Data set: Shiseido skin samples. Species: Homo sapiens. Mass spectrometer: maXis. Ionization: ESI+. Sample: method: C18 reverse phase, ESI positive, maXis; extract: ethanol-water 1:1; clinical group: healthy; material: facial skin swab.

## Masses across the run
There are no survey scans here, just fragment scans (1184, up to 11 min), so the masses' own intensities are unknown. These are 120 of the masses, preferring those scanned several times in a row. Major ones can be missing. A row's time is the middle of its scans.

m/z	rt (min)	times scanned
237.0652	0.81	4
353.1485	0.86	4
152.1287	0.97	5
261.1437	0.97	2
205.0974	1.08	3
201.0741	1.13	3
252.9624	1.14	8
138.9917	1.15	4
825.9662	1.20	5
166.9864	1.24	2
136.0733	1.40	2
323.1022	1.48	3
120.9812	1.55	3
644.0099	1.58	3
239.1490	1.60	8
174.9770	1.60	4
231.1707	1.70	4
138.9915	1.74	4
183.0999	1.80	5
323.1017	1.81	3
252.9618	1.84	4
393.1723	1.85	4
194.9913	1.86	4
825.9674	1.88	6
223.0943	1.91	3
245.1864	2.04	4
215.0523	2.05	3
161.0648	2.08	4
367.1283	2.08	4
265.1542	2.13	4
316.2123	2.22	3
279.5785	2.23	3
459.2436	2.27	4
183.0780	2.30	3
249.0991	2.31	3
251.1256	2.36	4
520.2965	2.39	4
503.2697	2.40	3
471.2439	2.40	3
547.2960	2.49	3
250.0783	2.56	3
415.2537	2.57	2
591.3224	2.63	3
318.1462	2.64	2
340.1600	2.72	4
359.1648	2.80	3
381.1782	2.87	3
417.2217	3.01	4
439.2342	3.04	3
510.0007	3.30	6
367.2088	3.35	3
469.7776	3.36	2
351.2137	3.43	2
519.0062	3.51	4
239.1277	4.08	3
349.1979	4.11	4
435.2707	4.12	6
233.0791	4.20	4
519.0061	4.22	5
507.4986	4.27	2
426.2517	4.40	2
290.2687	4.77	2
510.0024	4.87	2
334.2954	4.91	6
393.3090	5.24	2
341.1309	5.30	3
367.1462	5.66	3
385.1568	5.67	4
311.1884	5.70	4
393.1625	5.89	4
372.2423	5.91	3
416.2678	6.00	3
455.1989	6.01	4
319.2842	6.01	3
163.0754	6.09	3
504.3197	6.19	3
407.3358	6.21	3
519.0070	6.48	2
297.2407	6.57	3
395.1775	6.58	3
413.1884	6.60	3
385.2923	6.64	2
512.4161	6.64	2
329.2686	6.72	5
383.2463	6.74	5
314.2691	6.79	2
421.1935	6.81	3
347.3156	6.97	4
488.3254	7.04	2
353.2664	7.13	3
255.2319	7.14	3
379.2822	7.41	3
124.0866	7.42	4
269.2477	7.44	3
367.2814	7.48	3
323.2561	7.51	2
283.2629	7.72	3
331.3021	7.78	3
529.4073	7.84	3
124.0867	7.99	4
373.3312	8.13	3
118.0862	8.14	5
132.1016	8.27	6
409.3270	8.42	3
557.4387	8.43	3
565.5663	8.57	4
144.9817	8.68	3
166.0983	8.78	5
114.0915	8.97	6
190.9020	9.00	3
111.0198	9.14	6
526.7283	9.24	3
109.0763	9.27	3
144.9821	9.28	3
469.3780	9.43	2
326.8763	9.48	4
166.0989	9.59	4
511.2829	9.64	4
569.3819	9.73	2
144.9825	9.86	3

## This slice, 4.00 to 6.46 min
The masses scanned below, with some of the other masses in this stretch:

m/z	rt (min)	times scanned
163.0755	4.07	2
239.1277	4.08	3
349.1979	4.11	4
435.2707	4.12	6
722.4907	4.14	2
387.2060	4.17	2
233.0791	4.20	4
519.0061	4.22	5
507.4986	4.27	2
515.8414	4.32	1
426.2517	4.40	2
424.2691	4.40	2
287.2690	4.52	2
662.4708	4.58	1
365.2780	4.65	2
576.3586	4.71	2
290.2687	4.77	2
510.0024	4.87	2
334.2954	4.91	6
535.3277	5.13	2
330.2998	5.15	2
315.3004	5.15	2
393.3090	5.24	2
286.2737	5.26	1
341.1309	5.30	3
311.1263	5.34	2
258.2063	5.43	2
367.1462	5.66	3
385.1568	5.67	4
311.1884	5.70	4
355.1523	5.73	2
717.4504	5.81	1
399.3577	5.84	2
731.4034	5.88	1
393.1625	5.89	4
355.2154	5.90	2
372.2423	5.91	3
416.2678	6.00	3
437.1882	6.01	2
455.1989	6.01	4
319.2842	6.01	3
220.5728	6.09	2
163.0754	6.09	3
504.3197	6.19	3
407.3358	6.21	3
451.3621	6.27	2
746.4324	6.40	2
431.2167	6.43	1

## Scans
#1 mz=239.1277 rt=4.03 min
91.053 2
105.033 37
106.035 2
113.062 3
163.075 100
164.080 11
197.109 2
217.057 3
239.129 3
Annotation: Ion C13H19O4+, likely [M+H]+ of C13H18O4; structure open. Class: Benzene and substituted derivatives.
Peak assignments: 239.129 precursor; 163.075 C10H11O2+ (C3H8O2 lost); 105.033 C7H5O+

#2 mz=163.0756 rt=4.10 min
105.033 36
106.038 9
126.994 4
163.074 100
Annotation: The ion is C10H11O2+. May be an in-source fragment.
Peak assignments: 163.074 precursor; 105.033 C7H5O+ (C3H6O lost)

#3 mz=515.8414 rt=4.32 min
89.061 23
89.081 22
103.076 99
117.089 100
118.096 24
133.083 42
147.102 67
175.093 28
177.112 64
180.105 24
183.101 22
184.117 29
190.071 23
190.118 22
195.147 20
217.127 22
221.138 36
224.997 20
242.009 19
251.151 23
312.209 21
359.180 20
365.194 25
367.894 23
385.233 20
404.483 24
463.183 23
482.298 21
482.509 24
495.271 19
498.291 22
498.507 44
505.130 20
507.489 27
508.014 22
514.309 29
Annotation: Low-mass fragments fit 118.096 C4H12N3O+, 89.061 C4H9O2+. Often a marker: 89.061 (polyethylene glycol unit); isomers are possible. Formula: undetermined. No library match.

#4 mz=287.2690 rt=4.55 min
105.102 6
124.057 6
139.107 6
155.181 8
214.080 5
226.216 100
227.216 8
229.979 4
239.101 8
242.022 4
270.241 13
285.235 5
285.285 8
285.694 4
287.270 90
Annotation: Ion C16H35N2O2+, likely [M+H]+ of C16H34N2O2; structure open.
Peak assignments: 287.270 precursor; 270.241 C16H32NO2+ (NH3 lost); 226.216 C14H28NO+ (C2H7NO lost); 155.181 C11H23+; 105.102 C4H13N2O+
Possible structures for C16H34N2O2 [M+H]+ (probability): N-[2-(2-hydroxyethylamino)ethyl]dodecanamide, CCCCCCCCCCCC(=O)NCCNCCO, p=0.39; something else, p=0.61

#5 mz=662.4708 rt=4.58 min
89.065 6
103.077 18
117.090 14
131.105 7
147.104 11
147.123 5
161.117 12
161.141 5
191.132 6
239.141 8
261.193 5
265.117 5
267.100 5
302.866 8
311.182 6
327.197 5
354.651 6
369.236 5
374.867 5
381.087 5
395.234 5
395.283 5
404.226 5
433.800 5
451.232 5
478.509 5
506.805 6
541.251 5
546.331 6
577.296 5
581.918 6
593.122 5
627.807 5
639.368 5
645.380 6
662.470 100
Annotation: Low-mass fragments fit 161.141 C6H17N4O+, 147.123 C5H15N4O+. Formula: undetermined. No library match.

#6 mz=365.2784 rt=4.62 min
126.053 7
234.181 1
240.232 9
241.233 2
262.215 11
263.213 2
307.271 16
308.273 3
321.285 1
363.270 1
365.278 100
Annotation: [M+Na]+ of C19H38N2O3: Lauramidopropyl betaine, CCCCCCCCCCCC(=O)NCCC[N+](C)(C)CC(=O)[O-], or an isomer much like it. Class: Carboxylic acids and derivatives.
Peak assignments: 365.278 precursor; 321.285 C18H38N2NaO+ (CO2 lost); 307.271 C17H36N2NaO+ (C2H2O2 lost); 263.213 C16H27N2O+; 240.232 C15H30NO+; 234.181 C13H25NNaO+; 126.053 C4H9NNaO2+

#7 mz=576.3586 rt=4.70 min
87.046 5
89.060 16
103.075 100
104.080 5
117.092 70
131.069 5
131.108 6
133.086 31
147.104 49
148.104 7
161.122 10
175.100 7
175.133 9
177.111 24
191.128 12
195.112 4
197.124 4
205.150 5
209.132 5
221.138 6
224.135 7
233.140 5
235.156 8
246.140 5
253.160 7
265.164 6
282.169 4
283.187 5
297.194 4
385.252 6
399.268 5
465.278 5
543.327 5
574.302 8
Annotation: The ion is C25H54NO13+.
Peak assignments: 282.169 C15H24NO4+; 265.164 C12H25O6+; 253.160 C18H21O+; 235.156 C11H23O5+; 233.140 C11H21O5+; 221.138 C10H21O5+; 209.132 C16H17+; 191.128 C9H19O4+; 177.111 C8H17O4+; 175.133 C9H19O3+; 133.086 C6H13O3+; 131.108 C7H15O2+; 131.069 C6H11O3+; 117.092 C6H13O2+; 103.075 C5H11O2+; 89.060 C4H9O2+; 87.046 C4H7O2+

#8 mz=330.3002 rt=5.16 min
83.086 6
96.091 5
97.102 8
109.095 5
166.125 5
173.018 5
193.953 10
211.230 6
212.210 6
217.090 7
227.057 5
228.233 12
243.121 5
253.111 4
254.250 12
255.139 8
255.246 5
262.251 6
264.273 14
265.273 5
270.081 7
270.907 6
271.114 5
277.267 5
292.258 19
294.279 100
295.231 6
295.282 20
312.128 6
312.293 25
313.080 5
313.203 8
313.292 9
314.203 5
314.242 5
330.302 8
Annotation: The ion is C19H40NO3+.
Peak assignments: 330.302 precursor; 312.293 C19H38NO2+ (H2O lost); 294.279 C19H36NO+ (2 H2O lost); 262.251 C18H32N+; 254.250 C16H32NO+ (C3H8O2 lost); 228.233 C14H30NO+; 97.102 C7H13+; 83.086 C6H11+

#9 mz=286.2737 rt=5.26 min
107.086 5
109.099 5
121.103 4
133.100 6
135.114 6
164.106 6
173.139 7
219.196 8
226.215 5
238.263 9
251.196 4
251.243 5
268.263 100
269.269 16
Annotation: Ion C17H36NO2+, likely [M+H]+ of C17H35NO2; structure open.
Peak assignments: 268.263 C17H34NO+ (H2O lost); 226.215 C14H28NO+ (C3H8O lost); 133.100 C10H13+; 121.103 C9H13+; 107.086 C8H11+

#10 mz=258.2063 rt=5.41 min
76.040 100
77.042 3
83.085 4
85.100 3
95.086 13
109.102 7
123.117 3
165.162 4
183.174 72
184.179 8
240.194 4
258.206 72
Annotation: Level 3: C14H27NO3 | [M+H]+ | N-Lauroylglycine or isomer | CCCCCCCCCCCC(=O)NCC(=O)O Branching and double-bond position are not determined by this spectrum. (Carboxylic acids and derivatives).
Peak assignments: 258.206 precursor; 183.174 C12H23O+ (C2H5NO2 lost); 123.117 C9H15+; 109.102 C8H13+; 95.086 C7H11+; 85.100 C6H13+; 83.085 C6H11+; 76.040 C2H6NO2+

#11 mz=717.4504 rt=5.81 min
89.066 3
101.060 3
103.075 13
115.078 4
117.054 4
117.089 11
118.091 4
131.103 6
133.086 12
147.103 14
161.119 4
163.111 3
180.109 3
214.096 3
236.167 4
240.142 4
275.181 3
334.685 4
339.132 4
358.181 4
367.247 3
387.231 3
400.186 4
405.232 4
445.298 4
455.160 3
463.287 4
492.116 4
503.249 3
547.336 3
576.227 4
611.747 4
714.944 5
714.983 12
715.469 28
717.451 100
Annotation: Low-mass fragments fit 117.054 C5H9O3+. Formula: undetermined. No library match.

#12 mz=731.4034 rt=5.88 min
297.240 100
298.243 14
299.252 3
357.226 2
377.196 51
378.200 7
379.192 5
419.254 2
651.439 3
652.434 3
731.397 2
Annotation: The ion is C32H68NaO12S2+. Class: Organic sulfuric acids and derivatives.

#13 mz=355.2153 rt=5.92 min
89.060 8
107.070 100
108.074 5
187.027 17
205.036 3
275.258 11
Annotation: Likely 2-(2-dodecoxyethoxy)ethyl hydrogen sulfate, CCCCCCCCCCCCOCCOCCOS(=O)(=O)O or a close isomer (C16H34O6S, [M+H]+).
Peak assignments: 275.258 C16H35O3+ (SO3 lost); 187.027 C4H11O6S+; 107.070 C4H11O3+; 89.060 C4H9O2+

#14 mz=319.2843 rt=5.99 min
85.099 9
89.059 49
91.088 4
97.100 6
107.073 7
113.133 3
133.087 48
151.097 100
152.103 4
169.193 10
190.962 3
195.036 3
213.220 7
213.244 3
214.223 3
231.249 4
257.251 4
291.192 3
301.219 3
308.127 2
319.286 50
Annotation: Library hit: Triethylene Glycol Monododecyl Ether; C18H38O4; [M+H]+; CCCCCCCCCCCCOCCOCCOCCO. The spectrum does not place double bonds or branches.
Peak assignments: 319.286 precursor; 151.097 C6H15O4+; 113.133 C8H17+; 97.100 C7H13+

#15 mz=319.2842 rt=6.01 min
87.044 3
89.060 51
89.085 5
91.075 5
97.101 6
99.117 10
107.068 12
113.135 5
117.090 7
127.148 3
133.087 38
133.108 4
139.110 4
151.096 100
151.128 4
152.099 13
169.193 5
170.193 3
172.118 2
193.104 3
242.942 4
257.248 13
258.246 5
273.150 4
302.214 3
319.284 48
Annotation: [M+H]+ of C18H38O4. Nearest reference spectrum Triethylene Glycol Monododecyl Ether, CCCCCCCCCCCCOCCOCCOCCO; the fit is partial, so an isomer is as likely. Branching and double-bond position are not determined by this spectrum.
Peak assignments: 319.284 precursor; 151.096 C6H15O4+; 99.117 C7H15+; 97.101 C7H13+

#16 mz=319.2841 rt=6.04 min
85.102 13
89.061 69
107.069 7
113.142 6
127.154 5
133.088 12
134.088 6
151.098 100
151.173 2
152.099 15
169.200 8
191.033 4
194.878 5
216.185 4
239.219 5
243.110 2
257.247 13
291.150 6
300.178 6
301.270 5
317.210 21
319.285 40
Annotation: Ion C18H39O4+, likely [M+H]+ of C18H38O4; structure open. Class: Organooxygen compounds.
Peak assignments: 319.285 precursor; 257.247 C16H33O2+ (C2H6O2 lost); 151.098 C6H15O4+; 107.069 C4H11O3+; 85.102 C6H13+

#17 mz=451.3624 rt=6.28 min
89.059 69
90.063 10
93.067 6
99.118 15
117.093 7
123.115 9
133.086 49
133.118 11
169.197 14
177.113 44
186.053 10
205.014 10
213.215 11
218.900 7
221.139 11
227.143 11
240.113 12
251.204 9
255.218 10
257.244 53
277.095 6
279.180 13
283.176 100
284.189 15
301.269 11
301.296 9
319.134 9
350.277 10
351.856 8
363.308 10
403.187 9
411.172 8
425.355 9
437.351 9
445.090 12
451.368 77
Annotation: Ion C24H51O7+, likely [M+H]+ of C24H50O7; structure open.
Peak assignments: 451.368 precursor; 437.351 C23H49O7+ (CH2 lost); 363.308 C20H43O5+ (C4H8O2 lost); 283.176 C12H27O7+; 279.180 C13H27O6+; 169.197 C12H25+; 123.115 C9H15+; 117.093 C6H13O2+; 99.118 C7H15+
Possible structures for C24H50O7 [M+H]+ (probability): Hexaethylene glycol monododecyl ether, CCCCCCCCCCCCOCCOCCOCCOCCOCCOCCO, p=0.38; CCCCCCCCOCCOCCOCCOCCOCCOCCCCCCO, p=0.05; CCCCCCCOCCOCCOCCOCCOCCOCCOCCCCC, p=0.05; something else, p=0.52

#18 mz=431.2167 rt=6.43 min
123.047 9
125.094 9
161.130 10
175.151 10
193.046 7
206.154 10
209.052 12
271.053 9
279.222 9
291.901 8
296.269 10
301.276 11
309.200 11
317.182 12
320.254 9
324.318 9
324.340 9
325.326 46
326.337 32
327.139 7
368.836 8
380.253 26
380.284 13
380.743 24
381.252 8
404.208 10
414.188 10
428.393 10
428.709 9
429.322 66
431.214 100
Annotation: Neutral losses: NH3 to 414.188, HCN to 404.208. Formula: undetermined. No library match.

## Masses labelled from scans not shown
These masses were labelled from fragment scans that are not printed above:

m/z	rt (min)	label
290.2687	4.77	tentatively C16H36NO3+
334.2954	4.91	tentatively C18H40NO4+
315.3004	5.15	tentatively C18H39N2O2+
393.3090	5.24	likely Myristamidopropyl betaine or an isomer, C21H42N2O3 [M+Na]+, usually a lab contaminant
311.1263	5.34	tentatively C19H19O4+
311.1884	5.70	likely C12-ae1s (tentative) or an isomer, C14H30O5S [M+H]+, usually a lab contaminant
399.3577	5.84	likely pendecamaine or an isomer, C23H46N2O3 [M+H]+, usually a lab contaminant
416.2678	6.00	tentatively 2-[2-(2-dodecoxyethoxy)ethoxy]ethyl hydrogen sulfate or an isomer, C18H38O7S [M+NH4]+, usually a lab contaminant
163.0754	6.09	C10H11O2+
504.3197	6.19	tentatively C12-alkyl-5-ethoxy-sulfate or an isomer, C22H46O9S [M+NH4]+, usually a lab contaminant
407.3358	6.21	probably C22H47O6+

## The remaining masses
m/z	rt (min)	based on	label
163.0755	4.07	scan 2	C10H11O2+
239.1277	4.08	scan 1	probably C13H18O4 [M+H]+
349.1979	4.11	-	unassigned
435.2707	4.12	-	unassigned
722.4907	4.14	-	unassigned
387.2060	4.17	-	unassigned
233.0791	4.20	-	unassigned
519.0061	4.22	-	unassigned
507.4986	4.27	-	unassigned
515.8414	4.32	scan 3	unassigned
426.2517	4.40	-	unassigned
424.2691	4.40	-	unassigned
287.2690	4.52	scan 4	probably C16H34N2O2 [M+H]+
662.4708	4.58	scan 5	unassigned
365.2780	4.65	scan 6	Lauramidopropyl betaine or an isomer, C19H38N2O3 [M+Na]+, usually a lab contaminant
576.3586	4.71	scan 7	C25H54NO13+
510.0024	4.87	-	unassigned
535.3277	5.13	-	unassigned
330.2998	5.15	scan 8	C19H40NO3+
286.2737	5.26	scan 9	probably C17H35NO2 [M+H]+
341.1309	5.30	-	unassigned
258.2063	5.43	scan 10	tentatively N-Lauroylglycine or an isomer, C14H27NO3 [M+H]+
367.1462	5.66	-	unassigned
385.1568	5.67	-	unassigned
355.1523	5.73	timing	probably [M+2Na-H]+ of the molecule that gives 311.1884 (likely C12-ae1s (tentative) or an isomer), usually a lab contaminant
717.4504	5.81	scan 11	unassigned
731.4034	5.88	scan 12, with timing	probably [2M+Na]+ of the molecule that gives 355.2154 (likely 2-(2-dodecoxyethoxy)ethyl hydrogen sulfate or an isomer), usually a lab contaminant
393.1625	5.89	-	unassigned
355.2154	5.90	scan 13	likely 2-(2-dodecoxyethoxy)ethyl hydrogen sulfate or an isomer, C16H34O6S [M+H]+, usually a lab contaminant
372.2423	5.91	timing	probably [M+NH4]+ of the molecule that gives 355.2154 (likely 2-(2-dodecoxyethoxy)ethyl hydrogen sulfate or an isomer), usually a lab contaminant
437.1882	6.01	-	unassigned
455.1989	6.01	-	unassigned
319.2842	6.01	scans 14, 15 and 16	putatively Triethylene Glycol Monododecyl Ether or an isomer, C18H38O4 [M+H]+, usually a lab contaminant
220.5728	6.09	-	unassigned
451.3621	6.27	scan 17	probably C24H50O7 [M+H]+
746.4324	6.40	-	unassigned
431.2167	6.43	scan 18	unassigned

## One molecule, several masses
- At 5.70 min, 2 masses probably come from one molecule, likely C12-ae1s (tentative) or an isomer (C14H30O5S), usually a lab contaminant: 311.1884 [M+H]+ and 355.1523 [M+2Na-H]+.
- At 5.90 min, 3 masses probably come from one molecule, likely 2-(2-dodecoxyethoxy)ethyl hydrogen sulfate or an isomer (C16H34O6S), usually a lab contaminant: 355.2154 [M+H]+, 372.2423 [M+NH4]+ and 731.4034 [2M+Na]+.